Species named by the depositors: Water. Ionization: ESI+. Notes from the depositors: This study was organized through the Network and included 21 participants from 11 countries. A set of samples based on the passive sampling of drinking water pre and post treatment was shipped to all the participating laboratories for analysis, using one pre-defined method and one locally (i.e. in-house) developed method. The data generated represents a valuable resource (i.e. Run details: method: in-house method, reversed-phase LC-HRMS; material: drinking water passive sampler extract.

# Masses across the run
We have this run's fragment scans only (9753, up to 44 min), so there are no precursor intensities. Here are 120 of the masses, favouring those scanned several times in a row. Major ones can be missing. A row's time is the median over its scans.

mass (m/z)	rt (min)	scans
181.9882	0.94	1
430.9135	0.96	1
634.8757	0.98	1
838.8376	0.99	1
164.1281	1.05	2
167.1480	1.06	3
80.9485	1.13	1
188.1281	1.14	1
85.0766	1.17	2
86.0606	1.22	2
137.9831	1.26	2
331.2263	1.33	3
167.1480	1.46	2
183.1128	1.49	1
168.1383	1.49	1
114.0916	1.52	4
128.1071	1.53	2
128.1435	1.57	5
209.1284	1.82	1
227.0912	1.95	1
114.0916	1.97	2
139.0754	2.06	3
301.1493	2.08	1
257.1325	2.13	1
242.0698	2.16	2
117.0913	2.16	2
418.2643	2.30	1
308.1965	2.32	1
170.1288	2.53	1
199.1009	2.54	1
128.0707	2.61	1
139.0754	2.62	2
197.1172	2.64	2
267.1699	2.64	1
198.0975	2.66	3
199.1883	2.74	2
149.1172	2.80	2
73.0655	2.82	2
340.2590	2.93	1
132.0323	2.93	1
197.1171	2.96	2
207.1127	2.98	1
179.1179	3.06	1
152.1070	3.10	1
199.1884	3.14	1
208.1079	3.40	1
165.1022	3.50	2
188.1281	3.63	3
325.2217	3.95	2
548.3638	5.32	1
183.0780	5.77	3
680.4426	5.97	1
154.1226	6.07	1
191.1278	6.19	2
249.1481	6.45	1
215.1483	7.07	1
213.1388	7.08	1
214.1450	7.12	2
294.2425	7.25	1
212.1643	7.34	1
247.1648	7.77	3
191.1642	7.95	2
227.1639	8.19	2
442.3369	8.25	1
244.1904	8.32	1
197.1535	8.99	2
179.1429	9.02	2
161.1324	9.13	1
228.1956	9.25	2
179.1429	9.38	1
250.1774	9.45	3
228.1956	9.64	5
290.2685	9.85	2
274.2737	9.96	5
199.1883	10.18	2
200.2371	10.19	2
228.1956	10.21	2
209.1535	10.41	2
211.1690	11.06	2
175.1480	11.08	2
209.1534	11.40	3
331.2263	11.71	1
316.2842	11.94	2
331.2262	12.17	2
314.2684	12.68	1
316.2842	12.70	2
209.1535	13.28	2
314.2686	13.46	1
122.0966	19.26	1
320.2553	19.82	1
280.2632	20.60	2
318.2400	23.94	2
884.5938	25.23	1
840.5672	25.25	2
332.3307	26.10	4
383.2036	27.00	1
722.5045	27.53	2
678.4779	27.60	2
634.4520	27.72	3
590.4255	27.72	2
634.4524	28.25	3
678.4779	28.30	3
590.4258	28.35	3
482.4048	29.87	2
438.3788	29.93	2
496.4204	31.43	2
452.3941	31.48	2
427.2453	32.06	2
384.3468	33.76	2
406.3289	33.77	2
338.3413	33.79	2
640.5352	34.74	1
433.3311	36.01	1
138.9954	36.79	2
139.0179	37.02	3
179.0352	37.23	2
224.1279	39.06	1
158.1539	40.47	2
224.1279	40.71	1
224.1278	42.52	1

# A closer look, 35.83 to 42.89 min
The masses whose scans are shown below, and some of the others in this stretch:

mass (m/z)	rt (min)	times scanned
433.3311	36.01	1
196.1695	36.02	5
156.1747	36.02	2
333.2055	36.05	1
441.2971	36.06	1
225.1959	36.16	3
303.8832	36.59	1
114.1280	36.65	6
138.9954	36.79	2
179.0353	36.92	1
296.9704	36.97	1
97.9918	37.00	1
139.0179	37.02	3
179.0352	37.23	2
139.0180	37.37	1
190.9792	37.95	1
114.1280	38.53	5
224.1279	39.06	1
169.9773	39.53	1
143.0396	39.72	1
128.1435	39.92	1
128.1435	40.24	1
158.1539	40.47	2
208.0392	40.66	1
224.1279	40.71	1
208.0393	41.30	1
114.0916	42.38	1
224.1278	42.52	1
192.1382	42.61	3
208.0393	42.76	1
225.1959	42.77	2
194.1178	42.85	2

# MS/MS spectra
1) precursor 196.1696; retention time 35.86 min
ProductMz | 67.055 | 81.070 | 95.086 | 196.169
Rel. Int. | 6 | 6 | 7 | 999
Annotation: Ion formula C12H22NO+; adduct and structure open.
Annotated peaks: 67.055 C5H7+ | 81.070 C6H9+ | 95.086 C7H11+ | 196.169 C12H22NO+ (precursor)

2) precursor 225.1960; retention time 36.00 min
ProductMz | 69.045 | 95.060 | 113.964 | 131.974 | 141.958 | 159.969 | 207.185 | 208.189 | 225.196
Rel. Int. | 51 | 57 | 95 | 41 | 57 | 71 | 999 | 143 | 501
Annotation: Likely formula C13H24N2O ([M+H]+, ion C13H25N2O+).
Annotated peaks: 69.045 C3H5N2+ | 95.060 C5H7N2+ | 207.185 C13H23N2+ loss of H2O | 225.196 C13H25N2O+ (precursor)
Structure candidates for C13H24N2O [M+H]+, most likely first: 1-(1H-imidazol-2-yl)decan-1-ol, CCCCCCCCCC(O)c1ncc[nH]1, p=0.36 | 1-(1H-imidazol-2-yl)decan-2-ol, CCCCCCCCC(O)Cc1ncc[nH]1, p=0.12 | CCCCCCCCCC(O)c1cnc[nH]1 (in silico), p=0.04 | something else, p=0.48

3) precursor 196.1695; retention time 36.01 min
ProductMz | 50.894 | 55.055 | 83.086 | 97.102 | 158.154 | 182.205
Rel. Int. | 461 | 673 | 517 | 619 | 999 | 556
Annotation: Ion formula C12H22NO+; adduct and structure open.
Annotated peaks: 55.055 C4H7+ | 83.086 C6H11+ | 97.102 C7H13+ loss of C5H9NO | 158.154 C9H20NO+ loss of C3H2

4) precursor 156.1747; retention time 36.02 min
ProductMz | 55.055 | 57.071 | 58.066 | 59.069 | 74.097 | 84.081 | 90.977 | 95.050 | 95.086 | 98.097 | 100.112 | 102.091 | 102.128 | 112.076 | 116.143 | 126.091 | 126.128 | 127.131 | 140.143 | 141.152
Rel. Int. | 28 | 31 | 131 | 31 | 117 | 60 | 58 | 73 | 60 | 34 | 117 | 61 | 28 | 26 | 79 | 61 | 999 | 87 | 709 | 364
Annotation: Ion formula C10H22N+; adduct and structure open.
Annotated peaks: 58.066 C3H8N+ loss of C7H14 | 74.097 C4H12N+ loss of C6H10 | 84.081 C5H10N+ loss of C5H12 | 100.112 C6H14N+ loss of C4H8 | 116.143 C7H18N+ loss of C3H4 | 126.128 C8H16N+ loss of C2H6 | 140.143 C9H18N+ loss of CH4

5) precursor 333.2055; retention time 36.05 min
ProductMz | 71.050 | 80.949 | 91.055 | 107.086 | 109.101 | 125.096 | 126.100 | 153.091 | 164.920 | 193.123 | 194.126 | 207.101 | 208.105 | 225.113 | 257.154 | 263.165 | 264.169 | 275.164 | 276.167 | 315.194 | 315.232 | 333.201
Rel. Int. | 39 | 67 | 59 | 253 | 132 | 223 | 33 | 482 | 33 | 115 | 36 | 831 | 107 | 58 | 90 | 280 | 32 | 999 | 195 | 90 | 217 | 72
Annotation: Tentatively Cannabichromanon, CCCCCc1cc(O)c2c(c1)OC(C)(C)C(CCC(C)=O)C2=O or a related isomer (C20H28O4, [M+H]+).
Annotated peaks: 91.055 C7H7+ | 107.086 C8H11+ | 109.101 C8H13+ | 125.096 C8H13O+ | 153.091 C9H13O2+ | 193.123 C12H17O2+ | 207.101 C12H15O3+ | 225.113 C12H17O4+ | 257.154 C17H21O2+ loss of C3H8O2 | 263.165 C16H23O3+ loss of C4H6O | 275.164 C17H23O3+ loss of C3H6O
Structure candidates for C20H28O4 [M+H]+, most likely first: Cannabichromanon, CCCCCc1cc(O)c2c(c1)OC(C)(C)C(CCC(C)=O)C2=O, p=0.33 | something else, p=0.67

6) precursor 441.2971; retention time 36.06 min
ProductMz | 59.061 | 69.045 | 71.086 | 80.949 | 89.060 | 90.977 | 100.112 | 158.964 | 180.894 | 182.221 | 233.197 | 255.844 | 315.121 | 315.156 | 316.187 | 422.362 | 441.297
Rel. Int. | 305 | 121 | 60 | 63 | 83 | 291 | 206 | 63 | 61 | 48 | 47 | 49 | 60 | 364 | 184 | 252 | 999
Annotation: Tentatively Diisononyl phthalate, CC(C)CCCCCCOC(=O)c1ccccc1C(=O)OCCCCCCC(C)C or a related isomer (C26H42O4, [M+Na]+).

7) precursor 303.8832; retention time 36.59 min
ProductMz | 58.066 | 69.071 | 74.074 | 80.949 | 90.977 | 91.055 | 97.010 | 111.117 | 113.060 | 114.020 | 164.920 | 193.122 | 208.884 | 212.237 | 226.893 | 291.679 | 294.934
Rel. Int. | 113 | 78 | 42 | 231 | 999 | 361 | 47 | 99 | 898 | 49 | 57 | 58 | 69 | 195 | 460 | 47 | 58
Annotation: Fragments with one fitting formula: 91.055 C7H7+. Commonly read as 91.055 (benzyl or tropylium), though other structures fit.

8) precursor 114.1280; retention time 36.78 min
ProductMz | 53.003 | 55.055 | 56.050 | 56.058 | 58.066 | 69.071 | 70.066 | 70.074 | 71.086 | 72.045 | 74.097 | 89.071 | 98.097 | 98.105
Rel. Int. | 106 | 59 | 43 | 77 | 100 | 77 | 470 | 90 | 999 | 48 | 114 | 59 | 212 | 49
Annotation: Ion formula probably C7H16N+.
Annotated peaks: 55.055 C4H7+ loss of C3H9N | 56.050 C3H6N+ loss of C4H10 | 58.066 C3H8N+ loss of C4H8 | 69.071 C5H9+ loss of C2H7N | 70.066 C4H8N+ loss of C3H8 | 71.086 C5H11+ loss of C2H5N | 74.097 C4H12N+ loss of C3H4 | 98.097 C6H12N+ loss of CH4

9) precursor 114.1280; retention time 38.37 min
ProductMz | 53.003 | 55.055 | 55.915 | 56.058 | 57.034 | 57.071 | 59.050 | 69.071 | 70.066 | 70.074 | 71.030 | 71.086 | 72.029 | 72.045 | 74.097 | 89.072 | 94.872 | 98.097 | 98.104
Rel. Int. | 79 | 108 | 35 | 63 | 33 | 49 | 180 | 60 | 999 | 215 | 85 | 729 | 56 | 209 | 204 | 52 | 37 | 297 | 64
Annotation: Ion formula probably C7H16N+.
Annotated peaks: 55.055 C4H7+ loss of C3H9N | 57.071 C4H9+ loss of C3H7N | 69.071 C5H9+ loss of C2H7N | 70.066 C4H8N+ loss of C3H8 | 71.086 C5H11+ loss of C2H5N | 74.097 C4H12N+ loss of C3H4 | 98.097 C6H12N+ loss of CH4

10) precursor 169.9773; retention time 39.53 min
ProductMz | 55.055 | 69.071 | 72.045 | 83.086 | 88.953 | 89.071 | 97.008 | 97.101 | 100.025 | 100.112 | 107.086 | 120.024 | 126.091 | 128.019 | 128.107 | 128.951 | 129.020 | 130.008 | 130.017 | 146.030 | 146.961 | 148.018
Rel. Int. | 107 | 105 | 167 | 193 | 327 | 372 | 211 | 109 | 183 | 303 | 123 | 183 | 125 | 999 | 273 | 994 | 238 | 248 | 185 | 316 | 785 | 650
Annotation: Unknown.

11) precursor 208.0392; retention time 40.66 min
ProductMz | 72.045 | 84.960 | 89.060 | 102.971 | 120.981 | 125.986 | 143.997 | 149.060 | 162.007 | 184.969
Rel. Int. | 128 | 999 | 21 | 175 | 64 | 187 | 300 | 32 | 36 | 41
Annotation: Reads as calcium adduct ion (CaC7H10N3O2+).

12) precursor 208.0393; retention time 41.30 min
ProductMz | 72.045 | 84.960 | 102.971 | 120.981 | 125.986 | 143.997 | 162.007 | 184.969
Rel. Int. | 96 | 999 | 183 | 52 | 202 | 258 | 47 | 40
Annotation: Reads as calcium adduct ion (CaC7H10N3O2+).

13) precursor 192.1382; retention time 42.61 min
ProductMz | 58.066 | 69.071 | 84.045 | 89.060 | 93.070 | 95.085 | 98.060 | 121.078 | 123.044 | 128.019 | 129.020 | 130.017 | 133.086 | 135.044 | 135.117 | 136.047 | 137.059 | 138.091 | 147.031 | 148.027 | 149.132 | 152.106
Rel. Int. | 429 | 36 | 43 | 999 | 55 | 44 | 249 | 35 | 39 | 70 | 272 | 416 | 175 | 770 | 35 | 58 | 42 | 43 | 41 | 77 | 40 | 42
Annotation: Fragments with one fitting formula: 98.060 C5H8NO+, 93.070 C7H9+.

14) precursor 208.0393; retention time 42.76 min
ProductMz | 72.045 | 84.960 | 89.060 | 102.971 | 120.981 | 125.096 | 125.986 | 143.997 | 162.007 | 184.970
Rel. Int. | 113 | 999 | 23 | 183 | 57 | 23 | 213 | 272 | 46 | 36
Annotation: Reads as calcium adduct ion (CaC7H10N3O2+).

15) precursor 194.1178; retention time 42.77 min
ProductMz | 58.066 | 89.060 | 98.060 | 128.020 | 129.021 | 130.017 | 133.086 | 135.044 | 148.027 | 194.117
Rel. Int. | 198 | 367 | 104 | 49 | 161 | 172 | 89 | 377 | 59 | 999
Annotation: Losses from the precursor: C3H9N to 135.044. Fragments with one fitting formula: 98.060 C5H8NO+.

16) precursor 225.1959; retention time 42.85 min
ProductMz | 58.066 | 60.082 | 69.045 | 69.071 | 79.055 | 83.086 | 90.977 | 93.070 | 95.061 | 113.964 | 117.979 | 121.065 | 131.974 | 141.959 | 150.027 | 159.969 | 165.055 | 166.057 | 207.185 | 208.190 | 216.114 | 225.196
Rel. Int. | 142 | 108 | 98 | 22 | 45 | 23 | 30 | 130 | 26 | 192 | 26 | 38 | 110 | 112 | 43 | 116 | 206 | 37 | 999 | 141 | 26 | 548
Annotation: Likely formula C13H24N2O ([M+H]+, ion C13H25N2O+). A better scan would help confirm this.
Annotated peaks: 58.066 C3H8N+ | 60.082 C3H10N+ | 69.045 C3H5N2+ | 79.055 C6H7+ | 93.070 C7H9+ | 207.185 C13H23N2+ loss of H2O | 225.196 C13H25N2O+ (precursor)
Structure candidates for C13H24N2O [M+H]+, most likely first: 1-(1H-imidazol-2-yl)decan-1-ol, CCCCCCCCCC(O)c1ncc[nH]1, p=0.22 | 1-(1H-imidazol-2-yl)decan-2-ol, CCCCCCCCC(O)Cc1ncc[nH]1, p=0.08 | something else, p=0.70

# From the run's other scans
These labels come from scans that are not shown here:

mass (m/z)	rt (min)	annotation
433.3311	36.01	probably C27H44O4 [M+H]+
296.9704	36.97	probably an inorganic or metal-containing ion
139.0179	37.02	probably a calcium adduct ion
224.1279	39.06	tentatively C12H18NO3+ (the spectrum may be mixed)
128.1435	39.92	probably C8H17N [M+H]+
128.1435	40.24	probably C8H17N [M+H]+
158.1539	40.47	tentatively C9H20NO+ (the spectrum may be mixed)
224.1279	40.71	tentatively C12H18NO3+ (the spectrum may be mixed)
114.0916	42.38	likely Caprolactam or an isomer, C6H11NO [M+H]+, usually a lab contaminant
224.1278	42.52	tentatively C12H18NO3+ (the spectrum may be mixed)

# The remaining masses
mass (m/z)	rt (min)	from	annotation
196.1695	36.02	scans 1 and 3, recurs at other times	C12H22NO+ (perhaps background, or a peak's tail)
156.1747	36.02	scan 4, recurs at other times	C10H22N+ (perhaps background, or a peak's tail)
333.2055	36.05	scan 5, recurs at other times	tentatively Cannabichromanon or an isomer, C20H28O4 [M+H]+ (perhaps background, or a peak's tail)
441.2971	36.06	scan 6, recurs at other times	tentatively Diisononyl phthalate or an isomer, C26H42O4 [M+Na]+, usually a lab contaminant (perhaps background, or a peak's tail)
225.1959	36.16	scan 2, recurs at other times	probably C13H24N2O [M+H]+ (perhaps background, or a peak's tail)
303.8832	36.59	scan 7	unknown
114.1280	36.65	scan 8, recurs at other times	tentatively C7H16N+ (perhaps background, or a peak's tail)
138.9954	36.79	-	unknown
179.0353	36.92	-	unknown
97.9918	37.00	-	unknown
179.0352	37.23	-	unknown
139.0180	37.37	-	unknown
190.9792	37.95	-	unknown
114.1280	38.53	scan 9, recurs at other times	tentatively C7H16N+ (perhaps background, or a peak's tail)
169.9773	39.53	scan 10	unknown
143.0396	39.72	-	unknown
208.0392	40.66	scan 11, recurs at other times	probably a calcium adduct ion (perhaps background, or a peak's tail)
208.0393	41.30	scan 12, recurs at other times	probably a calcium adduct ion (perhaps background, or a peak's tail)
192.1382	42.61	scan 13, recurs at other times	unknown (perhaps background, or a peak's tail)
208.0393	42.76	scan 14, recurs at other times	probably a calcium adduct ion (perhaps background, or a peak's tail)
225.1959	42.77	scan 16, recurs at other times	probably C13H24N2O [M+H]+ (perhaps background, or a peak's tail)
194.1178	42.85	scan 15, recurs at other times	unknown (perhaps background, or a peak's tail)